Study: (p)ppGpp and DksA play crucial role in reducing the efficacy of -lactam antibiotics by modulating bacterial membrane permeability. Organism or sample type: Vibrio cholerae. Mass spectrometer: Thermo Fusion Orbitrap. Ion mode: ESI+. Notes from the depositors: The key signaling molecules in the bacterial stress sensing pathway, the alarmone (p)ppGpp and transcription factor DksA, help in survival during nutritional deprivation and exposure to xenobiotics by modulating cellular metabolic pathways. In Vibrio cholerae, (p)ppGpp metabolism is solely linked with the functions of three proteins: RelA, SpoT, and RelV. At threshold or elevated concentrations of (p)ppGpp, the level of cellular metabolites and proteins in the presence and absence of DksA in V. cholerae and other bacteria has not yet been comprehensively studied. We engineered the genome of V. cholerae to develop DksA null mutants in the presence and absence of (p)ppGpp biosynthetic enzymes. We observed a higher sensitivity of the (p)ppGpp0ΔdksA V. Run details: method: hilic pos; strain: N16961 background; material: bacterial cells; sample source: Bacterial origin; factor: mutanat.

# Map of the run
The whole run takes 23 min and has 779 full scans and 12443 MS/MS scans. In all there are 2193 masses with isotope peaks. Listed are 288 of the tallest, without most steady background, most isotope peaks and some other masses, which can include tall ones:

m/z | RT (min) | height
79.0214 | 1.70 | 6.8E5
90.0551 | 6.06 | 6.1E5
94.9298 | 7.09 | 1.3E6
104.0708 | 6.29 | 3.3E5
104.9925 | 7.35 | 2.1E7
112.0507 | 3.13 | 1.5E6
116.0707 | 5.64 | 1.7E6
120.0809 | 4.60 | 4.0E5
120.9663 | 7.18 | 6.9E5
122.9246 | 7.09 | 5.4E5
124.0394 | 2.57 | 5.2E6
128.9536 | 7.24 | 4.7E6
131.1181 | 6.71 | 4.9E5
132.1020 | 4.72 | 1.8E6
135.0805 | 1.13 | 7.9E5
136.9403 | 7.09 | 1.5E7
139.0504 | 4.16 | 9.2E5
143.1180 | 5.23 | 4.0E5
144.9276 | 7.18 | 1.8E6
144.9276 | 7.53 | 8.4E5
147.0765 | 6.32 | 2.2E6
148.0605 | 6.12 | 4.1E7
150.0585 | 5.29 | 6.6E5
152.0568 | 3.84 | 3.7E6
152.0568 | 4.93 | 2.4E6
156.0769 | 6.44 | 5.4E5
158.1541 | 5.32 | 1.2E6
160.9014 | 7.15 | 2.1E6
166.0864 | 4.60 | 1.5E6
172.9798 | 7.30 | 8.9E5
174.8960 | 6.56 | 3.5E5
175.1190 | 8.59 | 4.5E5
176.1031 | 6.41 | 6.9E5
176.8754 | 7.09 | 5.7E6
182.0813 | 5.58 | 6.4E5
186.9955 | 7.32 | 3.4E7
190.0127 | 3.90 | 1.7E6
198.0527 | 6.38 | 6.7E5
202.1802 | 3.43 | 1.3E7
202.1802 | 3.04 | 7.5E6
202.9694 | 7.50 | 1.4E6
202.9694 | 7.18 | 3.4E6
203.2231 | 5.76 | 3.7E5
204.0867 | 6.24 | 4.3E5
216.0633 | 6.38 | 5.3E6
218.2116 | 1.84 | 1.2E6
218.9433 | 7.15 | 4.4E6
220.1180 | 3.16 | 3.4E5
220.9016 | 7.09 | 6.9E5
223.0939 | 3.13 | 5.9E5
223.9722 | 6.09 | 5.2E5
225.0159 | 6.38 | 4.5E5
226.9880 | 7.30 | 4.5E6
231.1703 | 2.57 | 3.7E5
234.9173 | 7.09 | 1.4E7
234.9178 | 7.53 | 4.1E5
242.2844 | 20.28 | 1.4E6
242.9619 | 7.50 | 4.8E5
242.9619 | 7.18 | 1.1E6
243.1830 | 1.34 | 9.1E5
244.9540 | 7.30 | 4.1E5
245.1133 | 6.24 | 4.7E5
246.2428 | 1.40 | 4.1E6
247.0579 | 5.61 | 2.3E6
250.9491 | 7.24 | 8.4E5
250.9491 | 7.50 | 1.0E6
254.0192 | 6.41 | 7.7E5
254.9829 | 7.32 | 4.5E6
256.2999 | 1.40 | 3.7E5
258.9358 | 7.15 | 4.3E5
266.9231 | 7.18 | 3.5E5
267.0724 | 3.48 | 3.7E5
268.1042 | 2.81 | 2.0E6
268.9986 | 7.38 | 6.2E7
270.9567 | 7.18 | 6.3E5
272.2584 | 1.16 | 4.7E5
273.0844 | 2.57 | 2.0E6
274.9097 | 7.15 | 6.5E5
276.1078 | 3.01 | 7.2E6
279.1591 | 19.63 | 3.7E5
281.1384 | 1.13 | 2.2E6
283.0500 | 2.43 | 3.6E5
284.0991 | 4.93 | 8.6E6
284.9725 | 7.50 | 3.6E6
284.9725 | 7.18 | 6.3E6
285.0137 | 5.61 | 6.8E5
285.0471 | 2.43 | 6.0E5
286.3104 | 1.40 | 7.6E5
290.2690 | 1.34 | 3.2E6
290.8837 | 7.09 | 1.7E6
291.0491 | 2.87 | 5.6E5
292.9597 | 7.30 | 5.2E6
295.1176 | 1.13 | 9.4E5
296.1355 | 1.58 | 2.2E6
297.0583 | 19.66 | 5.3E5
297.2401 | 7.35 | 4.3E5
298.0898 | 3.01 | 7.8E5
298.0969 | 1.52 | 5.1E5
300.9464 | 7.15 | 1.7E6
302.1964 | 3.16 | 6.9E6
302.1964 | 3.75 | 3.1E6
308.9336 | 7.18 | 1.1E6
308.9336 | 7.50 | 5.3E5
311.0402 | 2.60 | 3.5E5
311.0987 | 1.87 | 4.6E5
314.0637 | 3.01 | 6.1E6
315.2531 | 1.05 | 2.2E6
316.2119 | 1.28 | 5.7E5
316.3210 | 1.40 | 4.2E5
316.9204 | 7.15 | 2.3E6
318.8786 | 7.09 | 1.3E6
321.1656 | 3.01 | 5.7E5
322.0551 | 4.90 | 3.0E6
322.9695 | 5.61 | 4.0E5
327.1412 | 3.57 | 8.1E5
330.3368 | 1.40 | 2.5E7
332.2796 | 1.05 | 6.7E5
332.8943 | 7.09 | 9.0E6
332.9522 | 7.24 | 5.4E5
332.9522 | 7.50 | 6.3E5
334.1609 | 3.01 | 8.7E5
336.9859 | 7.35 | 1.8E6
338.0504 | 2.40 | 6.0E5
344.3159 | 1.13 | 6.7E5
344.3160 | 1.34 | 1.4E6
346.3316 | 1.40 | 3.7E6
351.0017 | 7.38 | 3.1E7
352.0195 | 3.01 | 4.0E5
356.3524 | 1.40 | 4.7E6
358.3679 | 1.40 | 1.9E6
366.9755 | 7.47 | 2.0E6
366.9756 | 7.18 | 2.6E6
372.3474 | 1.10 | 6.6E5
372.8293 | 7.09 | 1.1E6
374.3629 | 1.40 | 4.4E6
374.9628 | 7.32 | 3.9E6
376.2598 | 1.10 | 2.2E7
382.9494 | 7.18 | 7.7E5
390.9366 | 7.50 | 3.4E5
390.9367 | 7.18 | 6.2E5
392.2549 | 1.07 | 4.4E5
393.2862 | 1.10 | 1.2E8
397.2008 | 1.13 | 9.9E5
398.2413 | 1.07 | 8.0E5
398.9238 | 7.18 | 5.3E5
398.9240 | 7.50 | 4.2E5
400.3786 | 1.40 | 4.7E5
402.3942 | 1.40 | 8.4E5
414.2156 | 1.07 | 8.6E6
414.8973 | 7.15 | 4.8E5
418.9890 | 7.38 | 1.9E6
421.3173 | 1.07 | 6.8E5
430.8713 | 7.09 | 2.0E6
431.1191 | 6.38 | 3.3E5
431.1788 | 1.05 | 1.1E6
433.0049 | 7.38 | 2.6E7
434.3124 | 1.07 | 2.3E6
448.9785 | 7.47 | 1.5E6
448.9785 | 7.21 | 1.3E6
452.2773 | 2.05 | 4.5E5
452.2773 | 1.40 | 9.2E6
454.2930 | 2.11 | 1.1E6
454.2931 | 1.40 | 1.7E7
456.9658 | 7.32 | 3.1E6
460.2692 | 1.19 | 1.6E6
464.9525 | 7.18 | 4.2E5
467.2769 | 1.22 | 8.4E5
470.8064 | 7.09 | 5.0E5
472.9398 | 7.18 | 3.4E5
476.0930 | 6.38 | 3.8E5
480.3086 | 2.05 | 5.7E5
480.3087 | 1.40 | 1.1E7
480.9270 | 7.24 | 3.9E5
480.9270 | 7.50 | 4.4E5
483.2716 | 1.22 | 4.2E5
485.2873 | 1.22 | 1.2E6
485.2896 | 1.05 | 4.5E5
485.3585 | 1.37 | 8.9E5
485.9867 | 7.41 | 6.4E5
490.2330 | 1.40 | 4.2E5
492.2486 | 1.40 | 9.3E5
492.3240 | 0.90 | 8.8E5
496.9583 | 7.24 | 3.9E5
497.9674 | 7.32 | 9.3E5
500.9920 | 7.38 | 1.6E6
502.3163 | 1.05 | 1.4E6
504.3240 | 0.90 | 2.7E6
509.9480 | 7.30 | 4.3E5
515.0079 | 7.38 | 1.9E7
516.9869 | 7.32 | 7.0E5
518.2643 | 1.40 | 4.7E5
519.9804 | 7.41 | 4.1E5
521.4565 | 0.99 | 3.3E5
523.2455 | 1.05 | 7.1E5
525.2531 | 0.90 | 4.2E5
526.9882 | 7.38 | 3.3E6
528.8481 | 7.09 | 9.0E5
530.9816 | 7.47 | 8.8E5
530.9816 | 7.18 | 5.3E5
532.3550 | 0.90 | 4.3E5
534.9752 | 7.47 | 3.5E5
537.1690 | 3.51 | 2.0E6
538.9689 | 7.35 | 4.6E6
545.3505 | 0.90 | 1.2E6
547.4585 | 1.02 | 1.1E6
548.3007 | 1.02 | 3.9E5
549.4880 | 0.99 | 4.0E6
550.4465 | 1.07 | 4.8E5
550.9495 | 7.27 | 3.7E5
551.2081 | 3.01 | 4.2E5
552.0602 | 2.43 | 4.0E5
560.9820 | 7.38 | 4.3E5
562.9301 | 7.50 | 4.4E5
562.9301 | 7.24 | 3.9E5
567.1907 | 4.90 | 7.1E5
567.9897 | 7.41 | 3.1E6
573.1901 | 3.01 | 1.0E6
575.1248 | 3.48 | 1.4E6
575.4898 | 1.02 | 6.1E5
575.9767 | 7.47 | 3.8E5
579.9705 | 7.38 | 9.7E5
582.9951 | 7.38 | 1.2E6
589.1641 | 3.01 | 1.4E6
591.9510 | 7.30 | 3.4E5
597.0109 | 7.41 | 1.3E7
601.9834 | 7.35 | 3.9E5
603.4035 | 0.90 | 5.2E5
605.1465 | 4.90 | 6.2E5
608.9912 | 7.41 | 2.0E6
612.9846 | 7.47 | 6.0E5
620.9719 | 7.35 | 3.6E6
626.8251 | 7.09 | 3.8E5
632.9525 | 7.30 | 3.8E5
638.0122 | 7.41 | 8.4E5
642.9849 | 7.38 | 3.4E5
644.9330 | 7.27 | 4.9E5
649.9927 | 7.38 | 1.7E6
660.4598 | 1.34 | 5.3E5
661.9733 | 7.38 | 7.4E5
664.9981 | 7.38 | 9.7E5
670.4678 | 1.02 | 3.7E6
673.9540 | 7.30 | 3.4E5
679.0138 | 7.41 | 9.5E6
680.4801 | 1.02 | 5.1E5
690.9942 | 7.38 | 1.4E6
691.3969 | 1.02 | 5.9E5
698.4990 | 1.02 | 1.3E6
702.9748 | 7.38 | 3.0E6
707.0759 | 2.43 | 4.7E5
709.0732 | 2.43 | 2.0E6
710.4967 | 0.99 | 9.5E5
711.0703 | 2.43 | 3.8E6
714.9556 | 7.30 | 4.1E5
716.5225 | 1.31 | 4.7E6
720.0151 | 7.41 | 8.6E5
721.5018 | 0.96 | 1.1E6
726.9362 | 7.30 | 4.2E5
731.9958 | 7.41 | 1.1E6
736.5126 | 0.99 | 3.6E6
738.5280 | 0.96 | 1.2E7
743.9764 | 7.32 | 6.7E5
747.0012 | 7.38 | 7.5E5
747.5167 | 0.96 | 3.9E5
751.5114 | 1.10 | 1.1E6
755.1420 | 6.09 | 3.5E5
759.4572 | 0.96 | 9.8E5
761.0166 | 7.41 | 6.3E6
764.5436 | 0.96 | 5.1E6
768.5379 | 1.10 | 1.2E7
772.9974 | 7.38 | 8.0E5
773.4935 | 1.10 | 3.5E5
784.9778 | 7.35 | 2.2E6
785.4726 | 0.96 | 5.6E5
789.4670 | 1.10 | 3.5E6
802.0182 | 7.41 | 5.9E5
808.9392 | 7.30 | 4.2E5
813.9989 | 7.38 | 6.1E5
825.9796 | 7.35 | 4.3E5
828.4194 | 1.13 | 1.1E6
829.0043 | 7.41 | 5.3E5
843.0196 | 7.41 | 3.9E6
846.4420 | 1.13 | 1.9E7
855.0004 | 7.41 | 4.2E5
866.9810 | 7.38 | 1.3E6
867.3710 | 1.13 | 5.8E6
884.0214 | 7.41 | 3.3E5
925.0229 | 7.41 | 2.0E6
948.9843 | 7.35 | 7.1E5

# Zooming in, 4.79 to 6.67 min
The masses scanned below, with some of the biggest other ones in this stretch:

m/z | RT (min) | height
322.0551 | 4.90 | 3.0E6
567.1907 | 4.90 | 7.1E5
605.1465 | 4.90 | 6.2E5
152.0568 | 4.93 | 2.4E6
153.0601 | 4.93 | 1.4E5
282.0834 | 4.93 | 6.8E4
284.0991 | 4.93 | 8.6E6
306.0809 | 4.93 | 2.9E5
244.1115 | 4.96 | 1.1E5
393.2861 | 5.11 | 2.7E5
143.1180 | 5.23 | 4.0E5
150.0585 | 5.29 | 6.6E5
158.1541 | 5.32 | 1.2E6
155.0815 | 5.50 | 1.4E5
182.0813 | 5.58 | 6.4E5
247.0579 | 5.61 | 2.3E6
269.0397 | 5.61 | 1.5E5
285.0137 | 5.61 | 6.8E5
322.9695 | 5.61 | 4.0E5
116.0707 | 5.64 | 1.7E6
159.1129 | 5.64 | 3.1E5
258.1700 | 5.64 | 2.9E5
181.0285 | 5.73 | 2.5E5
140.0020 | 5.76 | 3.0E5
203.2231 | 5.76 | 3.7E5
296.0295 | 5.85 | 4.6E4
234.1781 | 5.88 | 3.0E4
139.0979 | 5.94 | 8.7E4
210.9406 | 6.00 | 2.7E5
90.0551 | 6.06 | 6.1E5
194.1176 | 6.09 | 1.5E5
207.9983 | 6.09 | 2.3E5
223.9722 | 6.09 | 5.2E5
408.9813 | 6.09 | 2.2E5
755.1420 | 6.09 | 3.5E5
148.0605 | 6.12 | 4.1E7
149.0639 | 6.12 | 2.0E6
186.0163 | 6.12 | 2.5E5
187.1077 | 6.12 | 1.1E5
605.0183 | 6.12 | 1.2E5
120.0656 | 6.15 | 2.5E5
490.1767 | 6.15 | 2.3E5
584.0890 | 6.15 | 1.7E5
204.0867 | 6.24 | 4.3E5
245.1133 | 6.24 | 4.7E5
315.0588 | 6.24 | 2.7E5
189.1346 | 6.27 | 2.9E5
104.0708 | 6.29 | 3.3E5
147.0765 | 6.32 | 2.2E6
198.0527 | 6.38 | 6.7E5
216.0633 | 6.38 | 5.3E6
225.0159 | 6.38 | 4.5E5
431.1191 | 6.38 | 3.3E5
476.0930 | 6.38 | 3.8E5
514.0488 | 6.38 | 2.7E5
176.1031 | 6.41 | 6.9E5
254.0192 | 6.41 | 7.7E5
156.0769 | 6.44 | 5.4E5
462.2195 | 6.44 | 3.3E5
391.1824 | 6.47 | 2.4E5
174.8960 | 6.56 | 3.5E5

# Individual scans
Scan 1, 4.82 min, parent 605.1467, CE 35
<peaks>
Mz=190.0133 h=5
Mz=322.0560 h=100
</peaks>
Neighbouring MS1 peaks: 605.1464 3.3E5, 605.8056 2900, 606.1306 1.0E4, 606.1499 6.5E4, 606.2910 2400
Composition C20H26KN10O10+; not identified further. This ion alone may not settle the call.
Peak formulas, by exact mass:
- 190.0133 C5H5KN5O+

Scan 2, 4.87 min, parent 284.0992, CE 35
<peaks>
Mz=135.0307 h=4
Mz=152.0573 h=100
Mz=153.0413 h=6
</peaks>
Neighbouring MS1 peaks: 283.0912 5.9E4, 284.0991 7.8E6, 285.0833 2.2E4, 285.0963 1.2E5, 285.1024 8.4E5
Likely formula C10H13N5O5 ([M+H]+, ion C10H14N5O5+). Class: Purine nucleosides.
Chance of each structure for C10H13N5O5 [M+H]+:
- Guanosine, Nc1nc2c(ncn2C2OC(CO)C(O)C2O)c(=O)[nH]1 (43%)
- other (57%)
Peak formulas, by exact mass:
- 153.0413 C5H5N4O2+
- 152.0573 C5H6N5O+
- 135.0307 C5H3N4O+

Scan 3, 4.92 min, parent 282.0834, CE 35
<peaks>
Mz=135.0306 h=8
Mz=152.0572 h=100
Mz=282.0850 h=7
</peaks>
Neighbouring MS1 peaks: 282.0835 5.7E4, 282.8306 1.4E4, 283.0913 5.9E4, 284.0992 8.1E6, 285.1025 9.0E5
Composition C10H12N5O5+; not identified further.
Peak formulas, by exact mass:
- 282.0850 precursor
- 152.0572 C5H6N5O+
- 135.0306 C5H3N4O+

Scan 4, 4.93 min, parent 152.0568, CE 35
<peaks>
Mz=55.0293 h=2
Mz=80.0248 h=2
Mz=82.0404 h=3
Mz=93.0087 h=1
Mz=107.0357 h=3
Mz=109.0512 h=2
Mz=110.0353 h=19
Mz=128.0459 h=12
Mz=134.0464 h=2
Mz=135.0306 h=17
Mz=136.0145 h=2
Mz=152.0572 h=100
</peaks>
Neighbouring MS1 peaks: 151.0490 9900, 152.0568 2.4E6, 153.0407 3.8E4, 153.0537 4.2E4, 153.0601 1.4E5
Appears at about the same time as scan 2, whose fragments include this mass, so it may be a piece formed before the scan. Going by this scan only: Neutral formula C5H5N5O ([M+H]+); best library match guanine, SMILES Nc1nc2nc[nH]c2c(=O)[nH]1.
Peak formulas, by exact mass:
- 152.0572 precursor
- 135.0306 C5H3N4O+ (NH3 lost)
- 134.0464 C5H4N5+ (H2O lost)
- 110.0353 C4H4N3O+ (CH2N2 lost)
- 109.0512 C4H5N4+ (HNCO lost)

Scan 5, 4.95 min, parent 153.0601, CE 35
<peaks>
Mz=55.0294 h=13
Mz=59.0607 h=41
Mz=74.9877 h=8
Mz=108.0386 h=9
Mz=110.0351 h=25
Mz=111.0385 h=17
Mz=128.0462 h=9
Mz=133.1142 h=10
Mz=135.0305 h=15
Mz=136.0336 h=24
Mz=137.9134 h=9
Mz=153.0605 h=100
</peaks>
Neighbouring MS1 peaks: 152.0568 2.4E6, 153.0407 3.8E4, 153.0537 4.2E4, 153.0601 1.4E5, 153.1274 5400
Composition C5H6N5O+; not identified further. The selected precursor is its M+1 isotope peak.

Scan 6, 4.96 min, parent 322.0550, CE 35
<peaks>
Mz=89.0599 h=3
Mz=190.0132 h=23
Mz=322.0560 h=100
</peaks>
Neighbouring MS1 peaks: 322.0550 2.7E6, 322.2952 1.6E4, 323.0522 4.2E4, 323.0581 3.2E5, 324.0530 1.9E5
Elutes with scan 2, and together they fit one molecule, C10H13N5O5, as [M+H]+ there and [M+K]+ here. So this ion is probably C10H13KN5O5+.
Peak formulas, by exact mass:
- 322.0560 precursor
- 190.0132 C5H5KN5O+
- 89.0599 C4H9O2+

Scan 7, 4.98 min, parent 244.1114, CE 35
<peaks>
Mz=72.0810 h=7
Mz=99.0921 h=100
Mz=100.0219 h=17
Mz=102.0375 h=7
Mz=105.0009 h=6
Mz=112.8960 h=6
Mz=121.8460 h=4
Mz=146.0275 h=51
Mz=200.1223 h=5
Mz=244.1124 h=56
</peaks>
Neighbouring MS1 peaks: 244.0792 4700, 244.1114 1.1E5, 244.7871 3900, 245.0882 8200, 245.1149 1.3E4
Best ion formula, uncertain: C10H18N3O2S+.
Peak formulas, by exact mass:
- 244.1124 precursor
- 200.1223 C9H18N3S+ (CO2 lost)
- 146.0275 C5H8NO2S+ (C5H10N2 lost)
- 105.0009 C3H5O2S+
- 102.0375 C4H8NS+
- 100.0219 C4H6NS+
- 99.0921 C5H11N2+
- 72.0810 C4H10N+

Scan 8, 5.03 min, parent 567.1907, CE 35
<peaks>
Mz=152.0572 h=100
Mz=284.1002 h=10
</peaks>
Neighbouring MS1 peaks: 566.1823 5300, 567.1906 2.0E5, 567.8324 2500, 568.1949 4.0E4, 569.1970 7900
Elutes with scan 2, and together they fit one molecule, C10H13N5O5, as [M+H]+ there and [2M+H]+ here. So this ion is probably C20H27N10O10+.
Peak formulas, by exact mass:
- 284.1002 C10H14N5O5+
- 152.0572 C5H6N5O+

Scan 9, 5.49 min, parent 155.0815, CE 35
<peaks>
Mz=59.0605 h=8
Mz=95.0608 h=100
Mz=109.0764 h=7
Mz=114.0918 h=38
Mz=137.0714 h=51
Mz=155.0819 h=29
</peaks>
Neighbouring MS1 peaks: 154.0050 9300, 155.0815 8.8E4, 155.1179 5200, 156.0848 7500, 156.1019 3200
Likely formula C7H10N2O2 ([M+H]+, ion C7H11N2O2+).
Chance of each structure for C7H10N2O2 [M+H]+:
- 3-(1-methylimidazol-4-yl)propanoic acid, Cn1cnc(CCC(=O)O)c1 (7%)
- 3-(5-methyl-1H-imidazol-4-yl)propanoic acid, Cc1[nH]cnc1CCC(=O)O (6%)
- other (87%)
Peak formulas, by exact mass:
- 155.0819 precursor
- 137.0714 C7H9N2O+ (H2O lost)
- 109.0764 C6H9N2+ (CH2O2 lost)
- 95.0608 C5H7N2+ (C2H4O2 lost)
- 59.0605 C2H7N2+ (C5H4O2 lost)

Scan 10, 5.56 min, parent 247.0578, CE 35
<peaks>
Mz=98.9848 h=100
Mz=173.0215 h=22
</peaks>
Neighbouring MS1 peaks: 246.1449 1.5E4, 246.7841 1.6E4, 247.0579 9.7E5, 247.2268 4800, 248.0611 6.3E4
[M+H]+ of C6H15O8P, probably glycero-3-phospho-(1'-glycerol), O=P(O)(OCC(O)CO)OCC(O)CO.
Chance of each structure for C6H15O8P [M+H]+:
- glycero-3-phospho-(1'-glycerol), O=P(O)(OCC(O)CO)OCC(O)CO (72%)
- O=P(O)(OCC(O)CO)OC(CO)CO (4%)
- other (24%)
Peak formulas, by exact mass:
- 173.0215 C3H10O6P+ (C3H6O2 lost)
- 98.9848 H4O4P+

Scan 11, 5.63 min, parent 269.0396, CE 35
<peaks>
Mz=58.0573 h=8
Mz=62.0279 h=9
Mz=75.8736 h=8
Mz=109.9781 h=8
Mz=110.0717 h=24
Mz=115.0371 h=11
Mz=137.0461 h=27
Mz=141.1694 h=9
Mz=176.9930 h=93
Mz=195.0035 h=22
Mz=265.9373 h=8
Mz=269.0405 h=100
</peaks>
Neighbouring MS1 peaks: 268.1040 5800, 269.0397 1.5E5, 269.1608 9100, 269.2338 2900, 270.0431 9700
Appears at about the same time as scan 10, and together they fit one molecule, C6H15O8P, as [M+H]+ there and [M+Na]+ here. Tentatively glycero-3-phospho-(1'-glycerol), O=P(O)(OCC(O)CO)OCC(O)CO (C6H15O8P, [M+Na]+). This ion alone may not settle the call.
Peak formulas, by exact mass:
- 269.0405 precursor
- 195.0035 C3H9NaO6P+ (C3H6O2 lost)
- 176.9930 C3H7NaO5P+ (C3H8O3 lost)
- 115.0371 C3H8NaO3+

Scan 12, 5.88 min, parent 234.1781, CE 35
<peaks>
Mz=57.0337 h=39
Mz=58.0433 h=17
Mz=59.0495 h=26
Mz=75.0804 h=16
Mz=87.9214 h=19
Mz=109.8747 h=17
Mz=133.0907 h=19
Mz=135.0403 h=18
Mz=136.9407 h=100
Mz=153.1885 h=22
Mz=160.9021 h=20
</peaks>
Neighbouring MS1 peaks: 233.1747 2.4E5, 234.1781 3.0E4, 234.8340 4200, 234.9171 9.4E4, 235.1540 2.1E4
Composition C12H25O4+; not identified further. The selected precursor is its M+1 isotope peak. The spectrum may be mixed.

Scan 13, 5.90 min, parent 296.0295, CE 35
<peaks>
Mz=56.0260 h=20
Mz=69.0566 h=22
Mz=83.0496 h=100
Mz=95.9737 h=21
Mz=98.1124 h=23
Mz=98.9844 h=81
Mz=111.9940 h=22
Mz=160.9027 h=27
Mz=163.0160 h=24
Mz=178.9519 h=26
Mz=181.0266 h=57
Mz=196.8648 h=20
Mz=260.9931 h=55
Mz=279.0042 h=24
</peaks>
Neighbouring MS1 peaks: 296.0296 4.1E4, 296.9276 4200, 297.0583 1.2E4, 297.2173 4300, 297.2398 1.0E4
Composition C5H16NO9P2+; not identified further.
Peak formulas, by exact mass:
- 279.0042 C5H13O9P2+ (NH3 lost)
- 260.9931 C5H11O8P2+ (H2O + NH3 lost)
- 178.9519 H5O7P2+
- 98.9844 H4O4P+
- 83.0496 C5H7O+

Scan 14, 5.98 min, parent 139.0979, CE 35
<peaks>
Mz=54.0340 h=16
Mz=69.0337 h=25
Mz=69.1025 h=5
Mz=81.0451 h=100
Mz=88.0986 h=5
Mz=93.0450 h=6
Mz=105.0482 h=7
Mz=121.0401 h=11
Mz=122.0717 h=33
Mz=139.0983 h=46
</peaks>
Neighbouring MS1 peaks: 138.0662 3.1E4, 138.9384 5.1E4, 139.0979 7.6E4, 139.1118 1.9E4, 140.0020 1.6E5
Composition C6H11N4+; not identified further. Class: Diazines.
Peak formulas, by exact mass:
- 139.0983 precursor
- 122.0717 C6H8N3+ (NH3 lost)
- 93.0450 C5H5N2+ (CH6N2 lost)
- 81.0451 C4H5N2+ (C2H6N2 lost)
- 54.0340 C3H4N+ (C3H7N3 lost)

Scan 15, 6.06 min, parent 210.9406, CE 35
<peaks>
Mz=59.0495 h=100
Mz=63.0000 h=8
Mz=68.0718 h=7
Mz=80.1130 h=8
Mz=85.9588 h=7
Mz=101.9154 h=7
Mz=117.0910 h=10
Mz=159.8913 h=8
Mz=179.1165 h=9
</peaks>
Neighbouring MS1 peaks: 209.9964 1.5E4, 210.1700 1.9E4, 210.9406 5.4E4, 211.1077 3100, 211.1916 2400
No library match. Formula: undetermined.

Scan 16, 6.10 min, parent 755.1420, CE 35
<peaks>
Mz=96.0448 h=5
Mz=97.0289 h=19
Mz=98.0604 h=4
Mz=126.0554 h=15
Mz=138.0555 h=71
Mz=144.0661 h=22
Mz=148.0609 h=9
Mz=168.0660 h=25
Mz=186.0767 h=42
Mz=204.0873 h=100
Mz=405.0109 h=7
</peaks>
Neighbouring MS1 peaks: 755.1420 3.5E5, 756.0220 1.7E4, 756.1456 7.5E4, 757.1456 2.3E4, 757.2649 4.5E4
Formula only (level 4): C22H34N4O23S, [M+H]+.
Peak formulas, by exact mass:
- 204.0873 C8H14NO5+
- 186.0767 C8H12NO4+
- 168.0660 C8H10NO3+
- 148.0609 C5H10NO4+
- 144.0661 C6H10NO3+
- 138.0555 C7H8NO2+
- 126.0554 C6H8NO2+
- 98.0604 C5H8NO+
- 97.0289 C5H5O2+
- 96.0448 C5H6NO+

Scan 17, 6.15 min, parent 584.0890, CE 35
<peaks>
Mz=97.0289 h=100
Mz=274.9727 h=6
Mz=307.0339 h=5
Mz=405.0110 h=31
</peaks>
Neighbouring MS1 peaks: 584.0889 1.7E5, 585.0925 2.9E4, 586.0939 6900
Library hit: Uridine diphosphate glucose; C15H24N2O17P2; [M+NH4]+; O=c1nc(O)ccn1C1OC(COP(=O)(O)OP(=O)(O)OC2OC(CO)C(O)C(O)C2O)C(O)C1O. A positional isomer or stereoisomer could give the same spectrum. Class: Nucleosides, nucleotides, and analogues / Pyrimidine nucleotides.
Peak formulas, by exact mass:
- 405.0110 C9H15N2O12P2+
- 307.0339 C9H12N2O8P+
- 274.9727 C5H9O9P2+
- 97.0289 C5H5O2+

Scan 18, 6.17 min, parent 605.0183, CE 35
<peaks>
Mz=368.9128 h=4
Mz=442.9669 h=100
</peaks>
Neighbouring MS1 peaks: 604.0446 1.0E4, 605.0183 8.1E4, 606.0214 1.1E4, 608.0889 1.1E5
Comes out with scan 17, and the two masses fit one molecule, C15H24N2O17P2, as [M+NH4]+ there and [M+K]+ here. Tentatively Uridine diphosphate glucose, O=c1nc(O)ccn1C1OC(COP(=O)(O)OP(=O)(O)OC2OC(CO)C(O)C(O)C2O)C(O)C1O or a related isomer (C15H24N2O17P2, [M+K]+). Class: Pyrimidine nucleotides. This ion alone may not settle the call.
Peak formulas, by exact mass:
- 442.9669 C9H14KN2O12P2+

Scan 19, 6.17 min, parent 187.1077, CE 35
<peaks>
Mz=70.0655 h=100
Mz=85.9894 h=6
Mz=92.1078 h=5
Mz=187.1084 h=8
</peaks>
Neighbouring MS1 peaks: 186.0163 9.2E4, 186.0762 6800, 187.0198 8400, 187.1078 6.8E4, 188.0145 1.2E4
Composition C8H15N2O3+; not identified further.
Chance of each structure for C8H14N2O3 [M+H]+:
- Alanyl-proline, CC(N)C(=O)N1CCCC1C(=O)O (11%)
- Methyl prolylglycinate, COC(=O)CNC(=O)C1CCCN1 (5%)
- other (84%)
Peak formulas, by exact mass:
- 187.1084 precursor
- 70.0655 C4H8N+

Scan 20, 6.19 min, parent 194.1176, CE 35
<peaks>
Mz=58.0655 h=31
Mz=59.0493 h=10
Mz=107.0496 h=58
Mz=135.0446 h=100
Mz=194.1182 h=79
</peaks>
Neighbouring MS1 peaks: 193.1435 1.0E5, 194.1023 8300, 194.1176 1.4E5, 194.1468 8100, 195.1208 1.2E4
Likely formula C11H16NO2 ([M]+, ion C11H16NO2+).
Chance of each structure for C11H16NO2 [M]+:
- (4-carboxyphenyl)methyl-trimethylazanium, C[N+](C)(C)Cc1ccc(C(=O)O)cc1 (56%)
- (3-carboxyphenyl)methyl-trimethylazanium, C[N+](C)(C)Cc1cccc(C(=O)O)c1 (6%)
- other (38%)
Peak formulas, by exact mass:
- 194.1182 precursor
- 135.0446 C8H7O2+ (C3H9N lost)
- 107.0496 C7H7O+ (C4H9NO lost)
- 59.0493 C3H7O+
- 58.0655 C3H8N+

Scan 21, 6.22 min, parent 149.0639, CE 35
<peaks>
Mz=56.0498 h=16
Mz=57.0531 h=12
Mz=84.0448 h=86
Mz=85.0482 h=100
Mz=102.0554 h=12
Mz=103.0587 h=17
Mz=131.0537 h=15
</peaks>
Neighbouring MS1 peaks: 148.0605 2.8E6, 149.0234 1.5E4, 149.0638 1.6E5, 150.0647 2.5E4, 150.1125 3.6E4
Composition C5H10NO4+; not identified further. The selected precursor is its M+1 isotope peak.

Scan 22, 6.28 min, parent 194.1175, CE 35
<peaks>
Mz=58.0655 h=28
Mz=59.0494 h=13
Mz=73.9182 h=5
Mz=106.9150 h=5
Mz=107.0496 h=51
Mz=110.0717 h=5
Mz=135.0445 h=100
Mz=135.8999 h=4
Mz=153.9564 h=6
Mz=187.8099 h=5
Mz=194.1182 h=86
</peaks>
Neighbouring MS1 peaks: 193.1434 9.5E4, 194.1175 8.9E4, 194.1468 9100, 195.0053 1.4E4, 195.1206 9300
Likely formula C11H16NO2 ([M]+, ion C11H16NO2+).
Chance of each structure for C11H16NO2 [M]+:
- (4-carboxyphenyl)methyl-trimethylazanium, C[N+](C)(C)Cc1ccc(C(=O)O)cc1 (55%)
- (3-carboxyphenyl)methyl-trimethylazanium, C[N+](C)(C)Cc1cccc(C(=O)O)c1 (6%)
- other (39%)
Peak formulas, by exact mass:
- 194.1182 precursor
- 135.0445 C8H7O2+ (C3H9N lost)
- 107.0496 C7H7O+ (C4H9NO lost)
- 59.0494 C3H7O+
- 58.0655 C3H8N+

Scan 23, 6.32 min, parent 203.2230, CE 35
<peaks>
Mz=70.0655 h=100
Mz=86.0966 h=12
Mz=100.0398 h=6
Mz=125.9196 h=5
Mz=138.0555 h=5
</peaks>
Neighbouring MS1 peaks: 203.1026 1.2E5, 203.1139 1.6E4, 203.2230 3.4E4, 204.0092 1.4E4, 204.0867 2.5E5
Best ion formula, uncertain: C10H27N4+. The spectrum may be mixed.
Chance of each structure for C10H26N4 [M+H]+:
- Decane-1,3,7,10-tetramine, NCCCC(N)CCCC(N)CCN (13%)
- Spermine, NCCCNCCCCNCCCN (4%)
- other (83%)
Peak formulas, by exact mass:
- 86.0966 C5H12N+
- 70.0655 C4H8N+

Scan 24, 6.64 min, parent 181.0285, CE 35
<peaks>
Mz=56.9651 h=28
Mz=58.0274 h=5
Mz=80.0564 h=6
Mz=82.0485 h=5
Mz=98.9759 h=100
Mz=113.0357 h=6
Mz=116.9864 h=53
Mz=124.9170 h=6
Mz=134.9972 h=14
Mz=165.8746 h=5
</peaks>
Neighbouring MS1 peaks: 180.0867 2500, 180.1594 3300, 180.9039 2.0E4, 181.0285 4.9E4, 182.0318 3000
Reads as inorganic or metal-containing ion.

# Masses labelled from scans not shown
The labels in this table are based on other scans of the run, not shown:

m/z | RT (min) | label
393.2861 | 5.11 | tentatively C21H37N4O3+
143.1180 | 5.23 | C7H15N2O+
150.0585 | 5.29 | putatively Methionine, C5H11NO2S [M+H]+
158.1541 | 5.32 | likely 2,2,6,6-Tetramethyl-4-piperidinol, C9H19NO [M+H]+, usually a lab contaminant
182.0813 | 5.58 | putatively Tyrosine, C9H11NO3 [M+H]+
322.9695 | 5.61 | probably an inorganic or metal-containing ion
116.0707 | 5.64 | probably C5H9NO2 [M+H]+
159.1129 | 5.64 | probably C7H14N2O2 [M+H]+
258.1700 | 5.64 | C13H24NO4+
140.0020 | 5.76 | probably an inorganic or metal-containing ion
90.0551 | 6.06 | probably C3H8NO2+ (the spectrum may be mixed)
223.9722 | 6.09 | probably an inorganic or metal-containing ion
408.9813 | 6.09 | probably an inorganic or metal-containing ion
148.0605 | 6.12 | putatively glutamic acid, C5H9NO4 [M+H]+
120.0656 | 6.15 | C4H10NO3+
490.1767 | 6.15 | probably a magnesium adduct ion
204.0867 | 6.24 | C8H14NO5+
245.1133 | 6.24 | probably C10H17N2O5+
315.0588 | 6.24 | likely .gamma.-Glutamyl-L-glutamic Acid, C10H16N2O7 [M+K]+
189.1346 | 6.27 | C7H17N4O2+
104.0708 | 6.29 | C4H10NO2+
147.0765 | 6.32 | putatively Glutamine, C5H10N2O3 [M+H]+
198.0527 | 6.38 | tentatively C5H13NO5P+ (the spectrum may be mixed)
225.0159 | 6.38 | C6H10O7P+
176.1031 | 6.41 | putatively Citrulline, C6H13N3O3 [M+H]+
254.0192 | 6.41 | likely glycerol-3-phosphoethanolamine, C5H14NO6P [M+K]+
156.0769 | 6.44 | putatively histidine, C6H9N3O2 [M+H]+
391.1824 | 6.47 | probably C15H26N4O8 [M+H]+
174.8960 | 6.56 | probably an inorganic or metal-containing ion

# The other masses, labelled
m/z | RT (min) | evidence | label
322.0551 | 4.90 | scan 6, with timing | probably [M+K]+ of the molecule that gives 284.0991 (C10H13N5O5)
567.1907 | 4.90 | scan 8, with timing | probably [2M+H]+ of the molecule that gives 284.0991 (C10H13N5O5)
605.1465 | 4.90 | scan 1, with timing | probably [2M+K]+ of the molecule that gives 284.0991 (C10H13N5O5)
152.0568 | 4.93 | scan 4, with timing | putatively guanine, C5H5N5O [M+H]+, though it may just be an in-source fragment of the molecule that gives 284.0991 (C10H13N5O5)
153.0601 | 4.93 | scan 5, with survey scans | probably an isotope peak of 152.0568
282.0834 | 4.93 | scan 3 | C10H12N5O5+
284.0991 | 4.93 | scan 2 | probably C10H13N5O5 [M+H]+
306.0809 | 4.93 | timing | probably [M+Na]+ of the molecule that gives 284.0991 (C10H13N5O5)
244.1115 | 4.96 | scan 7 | tentatively C10H18N3O2S+
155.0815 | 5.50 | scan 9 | probably C7H10N2O2 [M+H]+
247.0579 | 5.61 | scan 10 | likely glycero-3-phospho-(1'-glycerol), C6H15O8P [M+H]+
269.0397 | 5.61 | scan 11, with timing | probably [M+Na]+ of the molecule that gives 247.0579 (likely glycero-3-phospho-(1'-glycerol))
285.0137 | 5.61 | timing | probably [M+K]+ of the molecule that gives 247.0579 (likely glycero-3-phospho-(1'-glycerol))
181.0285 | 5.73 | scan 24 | probably an inorganic or metal-containing ion
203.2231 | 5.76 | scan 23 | tentatively C10H27N4+ (the spectrum may be mixed)
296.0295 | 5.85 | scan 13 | C5H16NO9P2+
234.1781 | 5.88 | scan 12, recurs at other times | perhaps an isotope peak of C12H25O4+ (perhaps background, or a peak's tail)
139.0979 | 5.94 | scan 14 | C6H11N4+
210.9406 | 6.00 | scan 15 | unknown
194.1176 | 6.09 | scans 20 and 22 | probably C11H16NO2 [M]+
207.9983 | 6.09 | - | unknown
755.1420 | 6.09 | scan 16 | probably C22H34N4O23S [M+H]+
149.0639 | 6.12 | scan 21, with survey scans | probably an isotope peak of 148.0605
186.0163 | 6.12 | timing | probably [M+K]+ of the molecule that gives 148.0605 (putatively glutamic acid)
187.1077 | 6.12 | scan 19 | C8H15N2O3+
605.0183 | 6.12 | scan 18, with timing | probably [M+K]+ of the molecule that gives 584.0890 (putatively Uridine diphosphate glucose or an isomer)
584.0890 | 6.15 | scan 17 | putatively Uridine diphosphate glucose or an isomer, C15H24N2O17P2 [M+NH4]+
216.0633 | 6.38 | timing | probably [M+H]+ of the molecule that gives 254.0192 (likely glycerol-3-phosphoethanolamine)
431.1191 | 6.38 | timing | probably [2M+H]+ of the molecule that gives 254.0192 (likely glycerol-3-phosphoethanolamine)
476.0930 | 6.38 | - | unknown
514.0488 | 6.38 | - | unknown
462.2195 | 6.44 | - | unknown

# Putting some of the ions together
- At 4.93 min, 5 masses probably come from one molecule, C10H13N5O5: 284.0991 [M+H]+, 306.0809 [M+Na]+, 322.0551 [M+K]+, 567.1907 [2M+H]+ and 605.1465 [2M+K]+.
- At 5.61 min, 3 masses probably come from one molecule, likely glycero-3-phospho-(1'-glycerol) (C6H15O8P): 247.0579 [M+H]+, 269.0397 [M+Na]+ and 285.0137 [M+K]+.
- At 6.12 min, 2 masses probably come from one molecule, putatively glutamic acid (C5H9NO4): 148.0605 [M+H]+ and 186.0163 [M+K]+.
- At 6.15 min, 2 masses probably come from one molecule, putatively Uridine diphosphate glucose or an isomer (C15H24N2O17P2): 584.0890 [M+NH4]+ and 605.0183 [M+K]+.
- At 6.41 min, 3 masses probably come from one molecule, likely glycerol-3-phosphoethanolamine (C5H14NO6P): 254.0192 [M+K]+, 216.0633 [M+H]+ and 431.1191 [2M+H]+.